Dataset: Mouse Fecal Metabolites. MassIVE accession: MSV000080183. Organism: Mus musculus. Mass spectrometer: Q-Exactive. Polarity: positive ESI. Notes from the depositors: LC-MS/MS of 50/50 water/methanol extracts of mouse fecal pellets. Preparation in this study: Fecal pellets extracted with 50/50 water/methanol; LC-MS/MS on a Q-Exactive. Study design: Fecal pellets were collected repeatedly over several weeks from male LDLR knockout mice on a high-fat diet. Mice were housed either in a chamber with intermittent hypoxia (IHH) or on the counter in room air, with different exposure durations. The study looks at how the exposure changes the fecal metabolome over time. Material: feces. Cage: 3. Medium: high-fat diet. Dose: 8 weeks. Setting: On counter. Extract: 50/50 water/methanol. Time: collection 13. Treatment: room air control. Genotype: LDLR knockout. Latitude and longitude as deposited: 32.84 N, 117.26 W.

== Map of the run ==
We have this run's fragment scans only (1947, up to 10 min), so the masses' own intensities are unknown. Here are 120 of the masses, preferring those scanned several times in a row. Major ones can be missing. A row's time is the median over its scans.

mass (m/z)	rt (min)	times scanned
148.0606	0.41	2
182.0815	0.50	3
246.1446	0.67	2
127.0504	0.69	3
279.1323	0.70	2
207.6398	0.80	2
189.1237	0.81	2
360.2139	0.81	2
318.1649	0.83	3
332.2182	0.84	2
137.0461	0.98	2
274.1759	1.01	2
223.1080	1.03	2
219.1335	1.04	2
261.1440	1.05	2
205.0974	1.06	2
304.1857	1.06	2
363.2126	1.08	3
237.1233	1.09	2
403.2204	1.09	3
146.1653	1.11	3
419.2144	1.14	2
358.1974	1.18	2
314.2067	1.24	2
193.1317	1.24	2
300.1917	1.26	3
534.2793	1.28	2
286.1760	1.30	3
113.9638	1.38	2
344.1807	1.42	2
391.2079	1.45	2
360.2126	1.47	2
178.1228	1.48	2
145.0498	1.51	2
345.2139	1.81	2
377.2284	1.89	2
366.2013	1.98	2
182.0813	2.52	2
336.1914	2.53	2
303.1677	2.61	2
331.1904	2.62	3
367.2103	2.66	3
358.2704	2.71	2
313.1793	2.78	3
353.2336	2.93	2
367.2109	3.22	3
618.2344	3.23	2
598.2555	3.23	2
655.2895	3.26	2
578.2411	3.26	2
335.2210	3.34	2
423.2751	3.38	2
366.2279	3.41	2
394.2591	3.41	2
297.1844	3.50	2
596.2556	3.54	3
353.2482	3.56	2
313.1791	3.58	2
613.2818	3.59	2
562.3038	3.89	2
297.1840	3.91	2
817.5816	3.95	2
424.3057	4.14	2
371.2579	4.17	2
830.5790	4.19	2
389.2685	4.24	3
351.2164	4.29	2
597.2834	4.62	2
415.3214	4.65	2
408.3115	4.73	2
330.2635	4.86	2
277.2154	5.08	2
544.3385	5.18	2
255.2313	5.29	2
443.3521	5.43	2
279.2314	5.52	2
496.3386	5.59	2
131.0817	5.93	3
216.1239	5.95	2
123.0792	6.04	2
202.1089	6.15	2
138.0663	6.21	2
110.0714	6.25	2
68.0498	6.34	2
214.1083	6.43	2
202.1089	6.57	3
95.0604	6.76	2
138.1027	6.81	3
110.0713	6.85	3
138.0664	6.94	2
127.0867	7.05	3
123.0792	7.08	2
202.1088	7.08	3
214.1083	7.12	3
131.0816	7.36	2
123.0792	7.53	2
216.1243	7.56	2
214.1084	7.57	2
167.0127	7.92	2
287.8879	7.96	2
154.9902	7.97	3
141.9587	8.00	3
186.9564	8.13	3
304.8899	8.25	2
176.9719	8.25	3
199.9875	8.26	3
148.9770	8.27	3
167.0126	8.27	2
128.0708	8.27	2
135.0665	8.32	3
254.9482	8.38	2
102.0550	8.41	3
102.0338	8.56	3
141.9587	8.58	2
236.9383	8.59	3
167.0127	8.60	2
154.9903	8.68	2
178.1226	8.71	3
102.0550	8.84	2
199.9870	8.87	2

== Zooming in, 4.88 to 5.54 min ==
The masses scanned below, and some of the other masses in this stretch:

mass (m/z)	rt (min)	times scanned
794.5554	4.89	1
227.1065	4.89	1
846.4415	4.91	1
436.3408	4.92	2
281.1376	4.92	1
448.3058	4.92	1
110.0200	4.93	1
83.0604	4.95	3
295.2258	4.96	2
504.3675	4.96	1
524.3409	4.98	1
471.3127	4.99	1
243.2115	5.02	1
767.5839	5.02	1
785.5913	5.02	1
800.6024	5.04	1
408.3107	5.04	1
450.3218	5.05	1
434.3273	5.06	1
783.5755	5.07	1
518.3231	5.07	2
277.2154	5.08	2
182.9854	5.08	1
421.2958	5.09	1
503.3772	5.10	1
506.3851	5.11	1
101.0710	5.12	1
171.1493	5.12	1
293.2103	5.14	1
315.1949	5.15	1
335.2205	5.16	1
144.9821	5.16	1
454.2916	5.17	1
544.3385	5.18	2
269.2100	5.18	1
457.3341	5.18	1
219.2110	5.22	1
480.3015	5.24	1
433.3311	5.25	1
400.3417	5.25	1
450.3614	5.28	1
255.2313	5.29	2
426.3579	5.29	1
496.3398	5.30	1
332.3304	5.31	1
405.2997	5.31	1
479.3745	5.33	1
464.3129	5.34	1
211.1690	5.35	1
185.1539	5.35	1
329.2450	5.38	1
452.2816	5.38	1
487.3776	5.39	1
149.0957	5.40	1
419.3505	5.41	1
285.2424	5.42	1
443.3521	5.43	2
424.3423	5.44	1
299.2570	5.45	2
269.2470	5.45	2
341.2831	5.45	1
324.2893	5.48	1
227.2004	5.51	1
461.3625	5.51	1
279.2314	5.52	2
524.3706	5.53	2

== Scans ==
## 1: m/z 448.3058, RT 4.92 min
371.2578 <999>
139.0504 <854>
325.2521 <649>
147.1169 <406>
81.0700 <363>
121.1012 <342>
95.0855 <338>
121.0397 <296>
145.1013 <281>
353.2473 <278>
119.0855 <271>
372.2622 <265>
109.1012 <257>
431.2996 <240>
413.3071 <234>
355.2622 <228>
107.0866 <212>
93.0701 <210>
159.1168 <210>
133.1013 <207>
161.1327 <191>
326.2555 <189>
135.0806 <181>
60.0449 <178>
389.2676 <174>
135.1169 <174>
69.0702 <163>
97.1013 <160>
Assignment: Composition C26H42NO5+; not identified further. Estimated probability 0.98.
Annotated peaks:
  69.0702: C5H9+
  81.0700: C6H9+
  93.0701: C7H9+
  95.0855: C7H11+
  97.1013: C7H13+
  107.0866: C8H11+
  109.1012: C8H13+
  119.0855: C9H11+
  121.1012: C9H13+
  133.1013: C10H13+
  135.0806: C9H11O+
  135.1169: C10H15+
  145.1013: C11H13+
  147.1169: C11H15+
  159.1168: C12H15+
  161.1327: C12H17+
  325.2521: C23H33O+
  353.2473: C24H33O2+
  355.2622: C24H35O2+
  371.2578: C24H35O3+
  389.2676: C24H37O4+

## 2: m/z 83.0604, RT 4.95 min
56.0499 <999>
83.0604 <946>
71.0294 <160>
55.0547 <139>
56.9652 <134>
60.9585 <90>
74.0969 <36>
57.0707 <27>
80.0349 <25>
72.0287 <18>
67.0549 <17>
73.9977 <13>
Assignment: C4H7N2+; most likely C4H6N2 as [M+H]+. No structure assigned. Estimated probability 0.96.
Possible structures for C4H6N2 [M+H]+ (probability):
  Fomepizole, Cc1cn[nH]c1 0.48
  4-methylimidazole, Cc1cnc[nH]1 0.06
  none of these 0.46
Annotated peaks:
  56.0499: C3H6N+
  83.0604: C4H7N2+ (precursor)

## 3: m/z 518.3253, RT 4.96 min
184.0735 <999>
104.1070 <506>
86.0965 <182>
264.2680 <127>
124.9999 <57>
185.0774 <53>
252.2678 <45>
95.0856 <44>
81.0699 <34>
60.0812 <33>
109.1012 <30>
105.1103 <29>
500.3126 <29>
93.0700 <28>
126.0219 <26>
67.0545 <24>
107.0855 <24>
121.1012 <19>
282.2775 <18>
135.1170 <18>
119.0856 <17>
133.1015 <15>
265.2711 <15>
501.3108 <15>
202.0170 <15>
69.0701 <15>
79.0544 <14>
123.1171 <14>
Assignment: Lipid: LPC 18:3 (C26H48NO7P, [M+H]+). The chain is known only by its carbons and double bonds.
Annotated peaks:
  86.0965: C5H12N+
  95.0856: C7H11+
  104.1070: C5H14NO+
  124.9999: C2H6O4P+
  184.0735: C5H15NO4P+
  252.2678: C17H34N+
  264.2680: C18H34N+

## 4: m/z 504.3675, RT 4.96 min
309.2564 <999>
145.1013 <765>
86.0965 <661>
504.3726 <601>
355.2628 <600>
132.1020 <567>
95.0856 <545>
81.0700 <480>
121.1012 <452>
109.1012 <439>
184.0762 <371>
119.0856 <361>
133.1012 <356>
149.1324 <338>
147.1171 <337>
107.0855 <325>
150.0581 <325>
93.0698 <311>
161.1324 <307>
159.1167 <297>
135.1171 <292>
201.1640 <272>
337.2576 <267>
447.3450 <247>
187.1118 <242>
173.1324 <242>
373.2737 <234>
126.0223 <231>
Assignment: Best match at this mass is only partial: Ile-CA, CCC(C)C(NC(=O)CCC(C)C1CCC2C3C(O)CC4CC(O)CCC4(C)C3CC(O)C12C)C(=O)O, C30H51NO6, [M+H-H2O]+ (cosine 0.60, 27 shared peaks). Candidate ion formulas, none certain: C30H50NO5+ 0.49. By mass alone: 161.1324 C12H17+, 159.1167 C12H15+, 149.1324 C11H17+, 147.1171 C11H15+, 145.1013 C11H13+, 135.1171 C10H15+, 133.1012 C10H13+, 121.1012 C9H13+, 119.0856 C9H11+, 109.1012 C8H13+, 107.0855 C8H11+, 95.0856 C7H11+, 93.0698 C7H9+, 86.0965 C5H12N+, 81.0700 C6H9+.

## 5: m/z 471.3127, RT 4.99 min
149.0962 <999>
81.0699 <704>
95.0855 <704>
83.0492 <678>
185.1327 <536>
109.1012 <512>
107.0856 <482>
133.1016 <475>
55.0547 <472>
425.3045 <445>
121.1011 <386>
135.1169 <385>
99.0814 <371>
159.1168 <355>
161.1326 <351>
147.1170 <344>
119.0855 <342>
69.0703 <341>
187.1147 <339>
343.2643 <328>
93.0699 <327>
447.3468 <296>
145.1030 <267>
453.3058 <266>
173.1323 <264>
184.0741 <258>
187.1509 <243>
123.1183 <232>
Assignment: C29H43O5+; most likely C29H42O5 as [M+H]+. No structure assigned. This scan alone may not settle the call. Estimated probability 0.75.
Annotated peaks:
  55.0547: C4H7+
  69.0703: C5H9+
  81.0699: C6H9+
  83.0492: C5H7O+
  93.0699: C7H9+
  95.0855: C7H11+
  99.0814: C6H11O+
  107.0856: C8H11+
  109.1012: C8H13+
  119.0855: C9H11+
  121.1011: C9H13+
  123.1183: C9H15+
  133.1016: C10H13+
  135.1169: C10H15+
  147.1170: C11H15+
  149.0962: C10H13O+
  159.1168: C12H15+
  161.1326: C12H17+
  173.1323: C13H17+
  185.1327: C14H17+
  343.2643: C23H35O2+
  425.3045: C28H41O3+

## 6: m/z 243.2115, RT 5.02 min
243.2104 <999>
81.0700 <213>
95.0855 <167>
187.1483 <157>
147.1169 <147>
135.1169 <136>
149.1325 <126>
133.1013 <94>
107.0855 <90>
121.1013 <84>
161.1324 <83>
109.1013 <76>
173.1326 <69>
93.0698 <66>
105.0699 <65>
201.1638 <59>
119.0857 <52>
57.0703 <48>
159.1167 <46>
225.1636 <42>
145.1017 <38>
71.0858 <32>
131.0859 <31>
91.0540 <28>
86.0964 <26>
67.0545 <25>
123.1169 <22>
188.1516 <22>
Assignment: Losses from the precursor: C3H6 to 201.1638, C4H8 to 187.1483. By mass alone: 173.1326 C13H17+, 161.1324 C12H17+, 159.1167 C12H15+, 149.1325 C11H17+, 147.1169 C11H15+, 145.1017 C11H13+, 135.1169 C10H15+, 133.1013 C10H13+, 131.0859 C10H11+, 123.1169 C9H15+, 121.1013 C9H13+, 119.0857 C9H11+, 109.1013 C8H13+, 107.0855 C8H11+, 105.0699 C8H9+, 95.0855 C7H11+, 93.0698 C7H9+, 91.0540 C7H7+, 81.0700 C6H9+, 71.0858 C5H11+, 67.0545 C5H7+, 57.0703 C4H9+.

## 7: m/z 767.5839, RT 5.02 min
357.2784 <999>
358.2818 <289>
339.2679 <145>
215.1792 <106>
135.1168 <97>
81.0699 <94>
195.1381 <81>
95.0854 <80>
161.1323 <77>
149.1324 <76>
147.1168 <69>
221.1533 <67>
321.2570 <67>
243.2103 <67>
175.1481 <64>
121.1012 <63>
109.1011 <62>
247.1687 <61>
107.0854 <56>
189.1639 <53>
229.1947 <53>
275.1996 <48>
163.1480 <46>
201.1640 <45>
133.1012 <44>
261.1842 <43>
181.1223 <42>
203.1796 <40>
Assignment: C48H79O7+; most likely C48H78O7 as [M+H]+. No structure assigned. Estimated probability 0.87. Likely class: Steroids and steroid derivatives.
Possible structures for C48H78O7 [M+H]+ (probability):
  CC(CCC(=O)OC1CCC2(C)C(C1)CC(O)C1C2CCC2(C)C(C(C)CCC(=O)O)CCC12)C1CCC2C3C(O)CC4CC(O)CCC4(C)C3CCC12C 0.12
  CC(CCC(=O)OC1CCC2(C)C(CCC3C2CC(O)C2(C)C(C(C)CCC(=O)O)CCC32)C1)C1CCC2C3CCC4CC(O)CCC4(C)C3CC(O)C12C 0.08
  CC(CCC(=O)O)C1CCC2C3C(O)CC4CC(OC(=O)CCC(C)C5CCC6C7CCC8CC(O)CCC8(C)C7CC(O)C56C)CCC4(C)C3CCC12C 0.03
  CC(CCC(=O)OC1CCC2(C)C(C1)CC(O)C1C2CCC2(C)C(C(C)CCC(=O)O)CCC12)C1CCC2C3CC(O)C4CC(O)CCC4(C)C3CCC12C 0.03
  CC(CCC(=O)OC1CC2CC(O)CCC2(C)C2CCC3(C)C(C(C)CCC(=O)O)CCC3C12)C1CCC2C3C(O)CC4CC(O)CCC4(C)C3CCC12C 0.03
  none of these 0.71
Annotated peaks:
  81.0699: C6H9+
  95.0854: C7H11+
  107.0854: C8H11+
  109.1011: C8H13+
  121.1012: C9H13+
  133.1012: C10H13+
  135.1168: C10H15+
  147.1168: C11H15+
  149.1324: C11H17+
  161.1323: C12H17+
  163.1480: C12H19+
  175.1481: C13H19+
  181.1223: C11H17O2+
  189.1639: C14H21+
  195.1381: C12H19O2+
  201.1640: C15H21+
  203.1796: C15H23+
  215.1792: C16H23+
  221.1533: C14H21O2+
  229.1947: C17H25+
  243.2103: C18H27+
  247.1687: C16H23O2+
  261.1842: C17H25O2+
  275.1996: C18H27O2+
  321.2570: C24H33+
  339.2679: C24H35O+
  357.2784: C24H37O2+

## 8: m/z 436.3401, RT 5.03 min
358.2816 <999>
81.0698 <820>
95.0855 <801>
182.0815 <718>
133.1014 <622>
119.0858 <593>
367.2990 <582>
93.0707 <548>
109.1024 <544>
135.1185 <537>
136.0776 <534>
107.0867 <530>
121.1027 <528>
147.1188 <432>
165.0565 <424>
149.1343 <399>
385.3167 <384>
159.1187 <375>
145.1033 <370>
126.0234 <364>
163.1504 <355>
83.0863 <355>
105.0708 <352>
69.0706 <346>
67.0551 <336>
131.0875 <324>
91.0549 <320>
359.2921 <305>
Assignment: By mass alone: 133.1014 C10H13+, 119.0858 C9H11+, 109.1024 C8H13+, 107.0867 C8H11+, 105.0708 C8H9+, 95.0855 C7H11+, 93.0707 C7H9+, 91.0549 C7H7+, 83.0863 C6H11+, 81.0698 C6H9+, 69.0706 C5H9+, 67.0551 C5H7+. Commonly read as 91.0549 (benzyl or tropylium), though other structures fit.

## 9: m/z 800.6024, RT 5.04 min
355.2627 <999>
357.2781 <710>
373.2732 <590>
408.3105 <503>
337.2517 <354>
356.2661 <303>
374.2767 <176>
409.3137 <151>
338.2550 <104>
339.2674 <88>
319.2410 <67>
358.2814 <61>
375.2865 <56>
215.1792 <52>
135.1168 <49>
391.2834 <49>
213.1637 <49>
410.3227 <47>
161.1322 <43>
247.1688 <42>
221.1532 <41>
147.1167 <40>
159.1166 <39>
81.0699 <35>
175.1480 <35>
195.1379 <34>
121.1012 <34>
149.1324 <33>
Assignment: Ion formula probably C48H82NO8+. This ion alone may not settle the call. Estimated probability 0.78.
Annotated peaks:
  135.1168: C10H15+
  147.1167: C11H15+
  161.1322: C12H17+
  213.1637: C16H21+
  215.1792: C16H23+
  221.1532: C14H21O2+
  247.1688: C16H23O2+
  319.2410: C24H31+
  337.2517: C24H33O+
  339.2674: C24H35O+
  355.2627: C24H35O2+
  357.2781: C24H37O2+
  373.2732: C24H37O3+
  375.2865: C24H39O3+
  391.2834: C24H39O4+
  408.3105: C24H42NO4+

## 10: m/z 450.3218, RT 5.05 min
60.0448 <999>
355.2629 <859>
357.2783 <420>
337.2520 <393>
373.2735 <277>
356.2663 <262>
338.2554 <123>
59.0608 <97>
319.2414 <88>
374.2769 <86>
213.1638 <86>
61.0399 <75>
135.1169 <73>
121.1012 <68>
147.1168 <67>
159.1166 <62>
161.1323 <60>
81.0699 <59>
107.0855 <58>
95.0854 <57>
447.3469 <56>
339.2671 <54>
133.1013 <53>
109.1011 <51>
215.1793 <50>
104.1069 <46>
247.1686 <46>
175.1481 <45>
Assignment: Ion formula probably C26H44NO5+. Estimated probability 0.90.
Annotated peaks:
  81.0699: C6H9+
  95.0854: C7H11+
  107.0855: C8H11+
  109.1011: C8H13+
  121.1012: C9H13+
  133.1013: C10H13+
  135.1169: C10H15+
  147.1168: C11H15+
  159.1166: C12H15+
  161.1323: C12H17+
  175.1481: C13H19+
  213.1638: C16H21+
  215.1793: C16H23+
  247.1686: C16H23O2+
  319.2414: C24H31+
  337.2520: C24H33O+
  339.2671: C24H35O+
  355.2629: C24H35O2+
  357.2783: C24H37O2+
  373.2735: C24H37O3+

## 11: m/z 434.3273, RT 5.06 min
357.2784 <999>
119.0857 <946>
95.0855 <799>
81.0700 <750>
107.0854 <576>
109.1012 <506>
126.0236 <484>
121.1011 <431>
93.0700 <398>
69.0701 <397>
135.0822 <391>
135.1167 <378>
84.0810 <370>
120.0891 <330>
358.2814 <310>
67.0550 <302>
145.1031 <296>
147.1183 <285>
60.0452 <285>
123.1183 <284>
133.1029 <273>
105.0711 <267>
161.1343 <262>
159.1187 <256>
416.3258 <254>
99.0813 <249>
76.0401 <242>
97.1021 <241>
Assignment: Composition C26H44NO4+; not identified further. This scan alone may not settle the call. Estimated probability 0.98.
Annotated peaks:
  60.0452: C2H6NO+
  67.0550: C5H7+
  69.0701: C5H9+
  76.0401: C2H6NO2+
  81.0700: C6H9+
  84.0810: C5H10N+
  93.0700: C7H9+
  95.0855: C7H11+
  97.1021: C7H13+
  99.0813: C6H11O+
  105.0711: C8H9+
  107.0854: C8H11+
  109.1012: C8H13+
  119.0857: C9H11+
  121.1011: C9H13+
  123.1183: C9H15+
  135.1167: C10H15+
  147.1183: C11H15+
  357.2784: C24H37O2+

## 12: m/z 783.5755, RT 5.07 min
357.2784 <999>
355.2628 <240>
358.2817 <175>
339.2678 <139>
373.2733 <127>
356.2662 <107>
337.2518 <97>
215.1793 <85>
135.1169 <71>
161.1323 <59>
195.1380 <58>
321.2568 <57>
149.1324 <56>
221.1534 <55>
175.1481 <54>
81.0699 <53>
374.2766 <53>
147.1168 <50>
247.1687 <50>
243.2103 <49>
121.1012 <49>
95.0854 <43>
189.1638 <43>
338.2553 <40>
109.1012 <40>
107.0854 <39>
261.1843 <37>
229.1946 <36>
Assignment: Tentatively CC(CCC(=O)O)C1CCC2C3C(O)CC4CC(OC(=O)CCC(C)C5CCC6C7C(O)CC8CC(O)CCC8(C)C7CC(O)C56C)CCC4(C)C3CCC12C or a related isomer (C48H78O8, [M+H]+). Estimated probability 0.51.
Possible structures for C48H78O8 [M+H]+ (probability):
  CC(CCC(=O)O)C1CCC2C3C(O)CC4CC(OC(=O)CCC(C)C5CCC6C7C(O)CC8CC(O)CCC8(C)C7CC(O)C56C)CCC4(C)C3CCC12C 0.38
  CC(CCC(=O)OC1CCC2(C)C(C1)CC(O)C1C2CC(O)C2(C)C(C(C)CCC(=O)O)CCC12)C1CCC2C3CCC4CC(O)CCC4(C)C3CC(O)C12C 0.10
  CC(CCC(=O)OC1CCC2(C)C(C1)CC(O)C1C2CC(O)C2(C)C(C(C)CCC(=O)O)CCC12)C1CCC2C3C(O)CC4CC(O)CCC4(C)C3CCC12C 0.07
  none of these 0.45
Annotated peaks:
  81.0699: C6H9+
  95.0854: C7H11+
  121.1012: C9H13+
  135.1169: C10H15+
  147.1168: C11H15+
  149.1324: C11H17+
  161.1323: C12H17+
  175.1481: C13H19+
  189.1638: C14H21+
  195.1380: C12H19O2+
  215.1793: C16H23+
  221.1534: C14H21O2+
  243.2103: C18H27+
  247.1687: C16H23O2+
  321.2568: C24H33+
  337.2518: C24H33O+
  339.2678: C24H35O+
  355.2628: C24H35O2+
  357.2784: C24H37O2+
  373.2733: C24H37O3+

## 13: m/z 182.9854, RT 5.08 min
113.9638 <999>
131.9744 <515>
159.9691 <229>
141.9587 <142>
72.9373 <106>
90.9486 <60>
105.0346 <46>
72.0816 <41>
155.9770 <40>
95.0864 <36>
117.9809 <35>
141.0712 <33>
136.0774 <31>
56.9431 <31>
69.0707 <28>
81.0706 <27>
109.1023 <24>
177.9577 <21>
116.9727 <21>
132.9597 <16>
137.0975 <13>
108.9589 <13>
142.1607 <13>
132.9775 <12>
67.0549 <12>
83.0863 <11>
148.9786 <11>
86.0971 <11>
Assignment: Likely inorganic or metal-containing ion. Estimated probability 0.80.

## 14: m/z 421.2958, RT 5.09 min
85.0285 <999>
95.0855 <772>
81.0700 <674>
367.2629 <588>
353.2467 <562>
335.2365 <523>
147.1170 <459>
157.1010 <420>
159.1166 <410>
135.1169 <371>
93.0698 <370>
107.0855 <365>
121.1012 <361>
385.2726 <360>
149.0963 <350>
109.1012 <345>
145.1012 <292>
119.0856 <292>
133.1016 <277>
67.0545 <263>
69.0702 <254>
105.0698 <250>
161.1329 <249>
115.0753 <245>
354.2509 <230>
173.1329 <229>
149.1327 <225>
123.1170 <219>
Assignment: C25H41O5+; most likely C25H40O5 as [M+H]+. No structure assigned. Estimated probability 0.86. Likely class: Steroids and steroid derivatives. This scan alone may not settle the call.
Possible structures for C25H40O5 [M+H]+ (probability):
  COC(=O)CCC(C)C1CCC2C3C(=O)C(O)C4CC(O)CCC4(C)C3CCC12C (in silico) 0.07
  COC(=O)CCC(C)C1CCC2C3OC(=O)CC4CC(O)CCC4(C)C3CCC12C 0.06
  COC(=O)CCC(C)C1CCC2C3C(CCC12C)C1(C)CCC(O)CC1(O)C3C=O 0.04
  COC(=O)CCC(C)C1CCC2C3CCC4CC(O)CCC4(C)C3C(O)C(=O)C12C 0.03
  COC(=O)CCC(C)C1CCC2C3CC(=O)OC4CC(O)CCC4(C)C3CCC12C 0.03
  none of these 0.77
Annotated peaks:
  67.0545: C5H7+
  69.0702: C5H9+
  81.0700: C6H9+
  85.0285: C4H5O2+
  93.0698: C7H9+
  95.0855: C7H11+
  105.0698: C8H9+
  107.0855: C8H11+
  109.1012: C8H13+
  115.0753: C6H11O2+
  119.0856: C9H11+
  121.1012: C9H13+
  123.1170: C9H15+
  133.1016: C10H13+
  135.1169: C10H15+
  145.1012: C11H13+
  147.1170: C11H15+
  149.0963: C10H13O+
  149.1327: C11H17+
  157.1010: C12H13+
  159.1166: C12H15+
  161.1329: C12H17+
  173.1329: C13H17+
  335.2365: C24H31O+
  353.2467: C24H33O2+
  367.2629: C25H35O2+
  385.2726: C25H37O3+

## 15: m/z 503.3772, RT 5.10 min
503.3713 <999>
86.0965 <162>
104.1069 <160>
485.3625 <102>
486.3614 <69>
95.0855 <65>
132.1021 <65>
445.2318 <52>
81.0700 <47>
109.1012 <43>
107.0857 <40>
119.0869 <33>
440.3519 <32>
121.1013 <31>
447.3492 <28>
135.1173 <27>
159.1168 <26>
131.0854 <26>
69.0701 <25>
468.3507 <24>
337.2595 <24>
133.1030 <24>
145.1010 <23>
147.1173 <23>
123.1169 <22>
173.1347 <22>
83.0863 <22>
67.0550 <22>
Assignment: By mass alone: 159.1168 C12H15+, 147.1173 C11H15+, 135.1173 C10H15+, 131.0854 C10H11+, 123.1169 C9H15+, 121.1013 C9H13+, 109.1012 C8H13+, 107.0857 C8H11+, 104.1069 C5H14NO+, 95.0855 C7H11+, 86.0965 C5H12N+, 83.0863 C6H11+, 81.0700 C6H9+, 69.0701 C5H9+, 67.0550 C5H7+. Commonly read as 104.1069 (choline), 86.0965 (leucine or isoleucine immonium), though other structures fit.

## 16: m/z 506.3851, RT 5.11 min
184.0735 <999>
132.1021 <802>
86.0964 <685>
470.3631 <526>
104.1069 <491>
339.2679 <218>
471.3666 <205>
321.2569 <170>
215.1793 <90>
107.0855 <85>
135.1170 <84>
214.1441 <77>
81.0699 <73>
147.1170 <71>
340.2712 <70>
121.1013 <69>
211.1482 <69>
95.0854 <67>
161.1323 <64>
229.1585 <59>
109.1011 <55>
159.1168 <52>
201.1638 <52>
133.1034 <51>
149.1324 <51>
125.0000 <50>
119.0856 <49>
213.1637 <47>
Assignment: Losses from the precursor: 2 H2O to 470.3631. By mass alone: 161.1323 C12H17+, 159.1168 C12H15+, 149.1324 C11H17+, 147.1170 C11H15+, 135.1170 C10H15+, 121.1013 C9H13+, 109.1011 C8H13+, 107.0855 C8H11+, 104.1069 C5H14NO+, 95.0854 C7H11+, 86.0964 C5H12N+, 81.0699 C6H9+. Commonly read as 104.1069 (choline), though other structures fit.

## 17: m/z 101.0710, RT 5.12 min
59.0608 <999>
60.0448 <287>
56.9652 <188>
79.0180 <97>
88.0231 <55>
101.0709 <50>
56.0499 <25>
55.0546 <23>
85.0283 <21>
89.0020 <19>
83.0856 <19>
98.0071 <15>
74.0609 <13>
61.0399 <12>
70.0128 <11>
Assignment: C4H9N2O+; most likely C4H8N2O as [M+H]+. No structure assigned. Estimated probability 0.79.
Possible structures for C4H8N2O [M+H]+ (probability):
  N-(1-aminoethenyl)acetamide, C=C(N)NC(C)=O 0.19
  N-(methyliminomethyl)acetamide, CN=CNC(C)=O 0.07
  none of these 0.74
Annotated peaks:
  59.0608: C2H7N2+
  60.0448: C2H6NO+
  101.0709: C4H9N2O+ (precursor)

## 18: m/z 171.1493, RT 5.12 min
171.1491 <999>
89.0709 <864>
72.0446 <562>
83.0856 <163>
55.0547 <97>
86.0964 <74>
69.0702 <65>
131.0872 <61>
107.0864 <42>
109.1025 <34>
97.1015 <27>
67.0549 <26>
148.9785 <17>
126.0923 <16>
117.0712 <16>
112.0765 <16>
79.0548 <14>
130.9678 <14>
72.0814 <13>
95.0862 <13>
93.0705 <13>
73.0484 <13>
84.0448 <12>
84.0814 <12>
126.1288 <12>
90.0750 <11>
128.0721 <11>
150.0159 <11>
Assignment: C9H19N2O+; most likely C9H18N2O as [M+H]+. No structure assigned. Estimated probability 0.87.
Possible structures for C9H18N2O [M+H]+ (probability):
  3-Cyclohexyl-1,1-dimethylurea, CN(C)C(=O)NC1CCCCC1 0.16
  none of these 0.84
Annotated peaks:
  55.0547: C4H7+
  69.0702: C5H9+
  72.0446: C3H6NO+
  83.0856: C6H11+
  86.0964: C5H12N+
  89.0709: C3H9N2O+
  107.0864: C8H11+
  171.1491: C9H19N2O+ (precursor)

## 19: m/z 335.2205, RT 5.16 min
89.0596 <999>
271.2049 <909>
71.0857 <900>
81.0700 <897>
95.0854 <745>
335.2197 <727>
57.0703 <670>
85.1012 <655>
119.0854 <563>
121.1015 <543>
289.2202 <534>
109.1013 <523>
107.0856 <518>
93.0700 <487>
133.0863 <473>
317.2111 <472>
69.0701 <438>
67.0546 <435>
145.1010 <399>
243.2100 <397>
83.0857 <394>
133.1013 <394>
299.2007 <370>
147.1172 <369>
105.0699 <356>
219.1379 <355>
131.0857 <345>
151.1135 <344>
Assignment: Composition C20H31O4+; not identified further. This scan alone may not settle the call. Estimated probability 0.97.
Possible structures for C20H30O4 [M+H]+ (probability):
  CC1(C(=O)O)CCCC2(C)C3CC4OC(C)(C)C4(O)C=C3CCC12 0.06
  CC(C)C1=CC23CCC4C(C)(C(=O)O)CCCC4(C)C2CC1OO3 0.03
  9,13-Epidioxy-8(14)-abieten-18-oic acid, CC(C)C12C=C3CCC4C(C)(C(=O)O)CCCC4(C)C3(CC1)OO2 0.03
  none of these 0.88
Annotated peaks:
  57.0703: C4H9+
  67.0546: C5H7+
  69.0701: C5H9+
  71.0857: C5H11+
  81.0700: C6H9+
  83.0857: C6H11+
  85.1012: C6H13+
  93.0700: C7H9+
  95.0854: C7H11+
  105.0699: C8H9+
  107.0856: C8H11+
  109.1013: C8H13+
  119.0854: C9H11+
  121.1015: C9H13+
  131.0857: C10H11+
  133.1013: C10H13+
  145.1010: C11H13+
  147.1172: C11H15+
  219.1379: C14H19O2+
  243.2100: C18H27+
  271.2049: C19H27O+
  299.2007: C20H27O2+
  317.2111: C20H29O3+
  335.2197: C20H31O4+ (precursor)

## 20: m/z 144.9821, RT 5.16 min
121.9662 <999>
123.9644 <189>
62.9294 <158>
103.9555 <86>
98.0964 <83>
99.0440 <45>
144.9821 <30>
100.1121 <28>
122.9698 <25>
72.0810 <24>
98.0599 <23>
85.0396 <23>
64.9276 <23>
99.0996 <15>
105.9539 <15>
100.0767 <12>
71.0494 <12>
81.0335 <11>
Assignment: Likely inorganic or metal-containing ion. Estimated probability 0.80.

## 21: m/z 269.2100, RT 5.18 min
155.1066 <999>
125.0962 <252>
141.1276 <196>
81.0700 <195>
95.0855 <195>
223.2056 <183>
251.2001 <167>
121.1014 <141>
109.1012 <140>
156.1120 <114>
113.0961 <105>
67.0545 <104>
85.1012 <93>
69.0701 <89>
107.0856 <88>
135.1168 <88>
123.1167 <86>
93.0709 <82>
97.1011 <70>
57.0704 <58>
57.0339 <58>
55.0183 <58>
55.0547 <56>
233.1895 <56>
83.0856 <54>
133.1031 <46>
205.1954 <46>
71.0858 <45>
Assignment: Tentatively the lipid FA 16:2;O (C16H28O3, [M+H]+). Estimated probability 0.55.
Annotated peaks:
  55.0183: C3H3O+
  55.0547: C4H7+
  57.0339: C3H5O+
  57.0704: C4H9+
  67.0545: C5H7+
  69.0701: C5H9+
  71.0858: C5H11+
  81.0700: C6H9+
  83.0856: C6H11+
  85.1012: C6H13+
  93.0709: C7H9+
  95.0855: C7H11+
  97.1011: C7H13+
  107.0856: C8H11+
  109.1012: C8H13+
  113.0961: C7H13O+
  121.1014: C9H13+
  123.1167: C9H15+
  125.0962: C8H13O+
  135.1168: C10H15+
  141.1276: C9H17O+
  155.1066: C9H15O2+
  205.1954: C15H25+
  223.2056: C15H27O+
  233.1895: C16H25O+
  251.2001: C16H27O2+

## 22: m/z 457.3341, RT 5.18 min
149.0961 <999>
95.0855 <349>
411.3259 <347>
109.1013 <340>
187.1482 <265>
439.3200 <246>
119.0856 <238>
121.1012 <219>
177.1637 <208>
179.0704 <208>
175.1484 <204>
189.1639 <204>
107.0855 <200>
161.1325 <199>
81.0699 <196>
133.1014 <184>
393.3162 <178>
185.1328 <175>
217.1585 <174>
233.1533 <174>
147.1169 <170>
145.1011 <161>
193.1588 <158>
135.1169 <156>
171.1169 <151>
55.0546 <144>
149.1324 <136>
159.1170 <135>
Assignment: C29H45O4+; most likely C29H44O4 as [M+H]+. No structure assigned. Estimated probability 0.86.
Possible structures for C29H44O4 [M+H]+ (probability):
  30-Norhederagenin, C=C1CCC2(C(=O)O)CCC3(C)C(=CCC4C5(C)CCC(O)C(C)(CO)C5CCC43C)C2C1 0.11
  CC(C)=CCCC1=C2C(CC3(C)C2CC(O)C2C4(C)CCC(O)C(C)C4CCC23C)OC1=O 0.04
  none of these 0.85
Annotated peaks:
  55.0546: C4H7+
  81.0699: C6H9+
  95.0855: C7H11+
  107.0855: C8H11+
  109.1013: C8H13+
  119.0856: C9H11+
  121.1012: C9H13+
  133.1014: C10H13+
  135.1169: C10H15+
  145.1011: C11H13+
  147.1169: C11H15+
  149.0961: C10H13O+
  149.1324: C11H17+
  159.1170: C12H15+
  161.1325: C12H17+
  171.1169: C13H15+
  175.1484: C13H19+
  177.1637: C13H21+
  179.0704: C10H11O3+
  185.1328: C14H17+
  187.1482: C14H19+
  189.1639: C14H21+
  193.1588: C13H21O+
  217.1585: C15H21O+
  233.1533: C15H21O2+
  393.3162: C28H41O+
  411.3259: C28H43O2+
  439.3200: C29H43O3+

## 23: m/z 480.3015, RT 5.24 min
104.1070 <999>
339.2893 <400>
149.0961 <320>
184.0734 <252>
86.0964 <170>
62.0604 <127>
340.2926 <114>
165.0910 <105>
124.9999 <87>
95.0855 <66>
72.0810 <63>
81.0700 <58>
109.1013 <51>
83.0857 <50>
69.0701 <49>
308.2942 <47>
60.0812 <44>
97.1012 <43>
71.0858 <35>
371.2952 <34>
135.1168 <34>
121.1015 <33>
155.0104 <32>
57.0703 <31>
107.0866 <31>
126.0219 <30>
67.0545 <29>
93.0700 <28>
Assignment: By mass alone: 109.1013 C8H13+, 104.1070 C5H14NO+, 95.0855 C7H11+, 86.0964 C5H12N+, 83.0857 C6H11+, 81.0700 C6H9+, 72.0810 C4H10N+, 62.0604 C2H8NO+. Commonly read as 104.1070 (choline), though other structures fit.

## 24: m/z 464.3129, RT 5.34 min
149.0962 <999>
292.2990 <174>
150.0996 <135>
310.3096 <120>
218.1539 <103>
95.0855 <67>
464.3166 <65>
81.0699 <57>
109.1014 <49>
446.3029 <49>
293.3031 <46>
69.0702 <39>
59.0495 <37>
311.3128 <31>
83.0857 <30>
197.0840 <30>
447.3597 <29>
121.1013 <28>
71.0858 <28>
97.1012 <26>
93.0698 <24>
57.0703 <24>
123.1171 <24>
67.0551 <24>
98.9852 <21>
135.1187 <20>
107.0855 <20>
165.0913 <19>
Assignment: Composition C25H47KNO4+; not identified further. This ion alone may not settle the call. Estimated probability 0.96.
Annotated peaks:
  81.0699: C6H9+
  95.0855: C7H11+
  109.1014: C8H13+
  149.0962: C10H13O+
  218.1539: C14H20NO+
  292.2990: C20H38N+
  310.3096: C20H40NO+
  446.3029: C25H45KNO3+
  464.3166: C25H47KNO4+ (precursor)

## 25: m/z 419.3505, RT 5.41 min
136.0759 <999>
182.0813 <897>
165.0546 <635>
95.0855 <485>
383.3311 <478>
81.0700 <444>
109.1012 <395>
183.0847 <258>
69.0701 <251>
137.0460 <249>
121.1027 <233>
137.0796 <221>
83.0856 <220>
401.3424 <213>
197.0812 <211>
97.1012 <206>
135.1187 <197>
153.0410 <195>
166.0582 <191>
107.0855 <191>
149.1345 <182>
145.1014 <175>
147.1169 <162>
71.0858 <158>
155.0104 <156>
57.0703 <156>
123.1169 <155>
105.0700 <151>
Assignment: Composition C27H47O3+; not identified further. Estimated probability 1.00.
Possible structures for C27H46O3 [M+H]+ (probability):
  7alpha,25-dihydroxycholesterol, CC(CCCC(C)(C)O)C1CCC2C3C(O)C=C4CC(O)CCC4(C)C3CCC12C 0.17
  CC(CCCC(C)(C)O)C1CCC2C(=CC=C3CC(O)C(C)C(O)C3)CCCC21C 0.04
  1,25-Dihydroxycholesterol, CC(CCCC(C)(C)O)C1CCC2C3CC=C4CC(O)CC(O)C4(C)C3CCC12C 0.03
  none of these 0.76
Annotated peaks:
  57.0703: C4H9+
  69.0701: C5H9+
  71.0858: C5H11+
  81.0700: C6H9+
  83.0856: C6H11+
  95.0855: C7H11+
  97.1012: C7H13+
  105.0700: C8H9+
  107.0855: C8H11+
  109.1012: C8H13+
  123.1169: C9H15+
  145.1014: C11H13+
  147.1169: C11H15+
  165.0546: C9H9O3+
  383.3311: C27H43O+
  401.3424: C27H45O2+

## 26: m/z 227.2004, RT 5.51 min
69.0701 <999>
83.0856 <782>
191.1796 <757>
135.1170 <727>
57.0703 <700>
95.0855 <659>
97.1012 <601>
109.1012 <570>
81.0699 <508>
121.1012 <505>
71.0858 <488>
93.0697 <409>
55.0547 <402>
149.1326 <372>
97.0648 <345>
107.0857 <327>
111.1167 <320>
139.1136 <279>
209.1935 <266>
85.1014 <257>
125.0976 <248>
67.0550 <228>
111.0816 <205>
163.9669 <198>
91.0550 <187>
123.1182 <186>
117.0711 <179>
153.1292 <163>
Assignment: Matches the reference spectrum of FA 14:1: C14H26O2, ion [M+H]+.
Annotated peaks:
  55.0547: C4H7+
  57.0703: C4H9+
  67.0550: C5H7+
  69.0701: C5H9+
  71.0858: C5H11+
  81.0699: C6H9+
  83.0856: C6H11+
  85.1014: C6H13+
  93.0697: C7H9+
  95.0855: C7H11+
  97.0648: C6H9O+
  97.1012: C7H13+
  107.0857: C8H11+
  109.1012: C8H13+
  111.0816: C7H11O+
  111.1167: C8H15+
  121.1012: C9H13+
  123.1182: C9H15+
  125.0976: C8H13O+
  149.1326: C11H17+
  191.1796: C14H23+

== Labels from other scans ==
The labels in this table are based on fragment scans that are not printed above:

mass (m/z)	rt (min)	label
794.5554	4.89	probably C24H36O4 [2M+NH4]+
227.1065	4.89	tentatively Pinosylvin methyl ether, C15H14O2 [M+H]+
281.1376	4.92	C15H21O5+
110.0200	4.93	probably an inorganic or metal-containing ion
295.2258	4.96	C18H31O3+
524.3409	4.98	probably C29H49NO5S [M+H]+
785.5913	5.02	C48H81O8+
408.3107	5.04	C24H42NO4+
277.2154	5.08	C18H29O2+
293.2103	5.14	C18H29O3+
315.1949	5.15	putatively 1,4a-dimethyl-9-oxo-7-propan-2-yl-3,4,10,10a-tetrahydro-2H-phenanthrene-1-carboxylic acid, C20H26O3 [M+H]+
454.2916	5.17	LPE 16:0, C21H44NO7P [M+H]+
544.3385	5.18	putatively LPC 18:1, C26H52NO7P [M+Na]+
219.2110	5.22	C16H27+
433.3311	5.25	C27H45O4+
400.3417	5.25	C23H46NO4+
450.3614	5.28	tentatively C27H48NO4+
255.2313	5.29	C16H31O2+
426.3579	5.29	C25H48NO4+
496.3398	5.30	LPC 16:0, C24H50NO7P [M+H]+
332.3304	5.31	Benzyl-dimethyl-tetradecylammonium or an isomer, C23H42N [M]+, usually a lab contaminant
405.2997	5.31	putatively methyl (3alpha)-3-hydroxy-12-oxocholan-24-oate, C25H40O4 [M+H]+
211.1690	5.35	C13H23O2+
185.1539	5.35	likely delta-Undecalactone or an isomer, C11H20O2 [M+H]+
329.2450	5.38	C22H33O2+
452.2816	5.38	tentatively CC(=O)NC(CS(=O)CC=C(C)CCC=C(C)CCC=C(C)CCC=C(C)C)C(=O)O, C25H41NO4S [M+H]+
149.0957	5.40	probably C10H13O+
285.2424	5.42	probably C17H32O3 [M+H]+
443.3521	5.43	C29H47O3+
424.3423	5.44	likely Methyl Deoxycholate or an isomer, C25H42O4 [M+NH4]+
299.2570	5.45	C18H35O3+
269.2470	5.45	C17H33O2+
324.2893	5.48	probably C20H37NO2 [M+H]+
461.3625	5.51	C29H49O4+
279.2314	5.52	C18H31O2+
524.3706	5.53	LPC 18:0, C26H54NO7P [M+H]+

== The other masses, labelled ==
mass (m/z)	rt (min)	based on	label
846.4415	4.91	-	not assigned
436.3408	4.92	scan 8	not assigned
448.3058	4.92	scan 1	C26H42NO5+
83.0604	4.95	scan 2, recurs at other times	probably C4H6N2 [M+H]+ (perhaps background, or a peak's tail)
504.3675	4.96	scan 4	not assigned
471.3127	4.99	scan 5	probably C29H42O5 [M+H]+
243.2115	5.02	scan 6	not assigned
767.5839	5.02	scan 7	probably C48H78O7 [M+H]+
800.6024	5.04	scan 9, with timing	probably [M+NH4]+ of the molecule that gives 783.5755 (C48H78O8)
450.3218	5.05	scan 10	tentatively C26H44NO5+
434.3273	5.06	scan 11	probably C26H44NO4+
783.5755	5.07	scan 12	tentatively CC(CCC(=O)O)C1CCC2C3C(O)CC4CC(OC(=O)CCC(C)C5CCC6C7C(O)CC8CC(O)CCC8(C)C7CC(O)C56C)CCC4(C)C3CCC12C or an isomer, C48H78O8 [M+H]+
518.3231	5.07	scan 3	LPC 18:3, C26H48NO7P [M+H]+
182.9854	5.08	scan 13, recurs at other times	probably an inorganic or metal-containing ion (perhaps background, or a peak's tail)
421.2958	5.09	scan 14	probably C25H40O5 [M+H]+
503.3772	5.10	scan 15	not assigned
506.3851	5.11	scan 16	not assigned
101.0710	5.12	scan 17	probably C4H8N2O [M+H]+
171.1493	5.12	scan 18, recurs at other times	probably C9H18N2O [M+H]+ (perhaps background, or a peak's tail)
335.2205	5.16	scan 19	probably C20H31O4+
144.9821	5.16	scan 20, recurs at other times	probably an inorganic or metal-containing ion (perhaps background, or a peak's tail)
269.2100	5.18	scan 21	tentatively FA 16:2;O, C16H28O3 [M+H]+
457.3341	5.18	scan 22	probably C29H44O4 [M+H]+
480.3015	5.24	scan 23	not assigned
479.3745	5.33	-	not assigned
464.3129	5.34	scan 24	probably C25H47KNO4+
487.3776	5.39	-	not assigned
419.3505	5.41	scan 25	C27H47O3+
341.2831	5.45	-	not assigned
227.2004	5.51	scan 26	putatively FA 14:1, C14H26O2 [M+H]+

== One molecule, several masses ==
- At 5.07 min, 2 masses probably come from one molecule, tentatively CC(CCC(=O)O)C1CCC2C3C(O)CC4CC(OC(=O)CCC(C)C5CCC6C7C(O)CC8CC(O)CCC8(C)C7CC(O)C56C)CCC4(C)C3CCC12C or an isomer (C48H78O8): 783.5755 [M+H]+ and 800.6024 [M+NH4]+.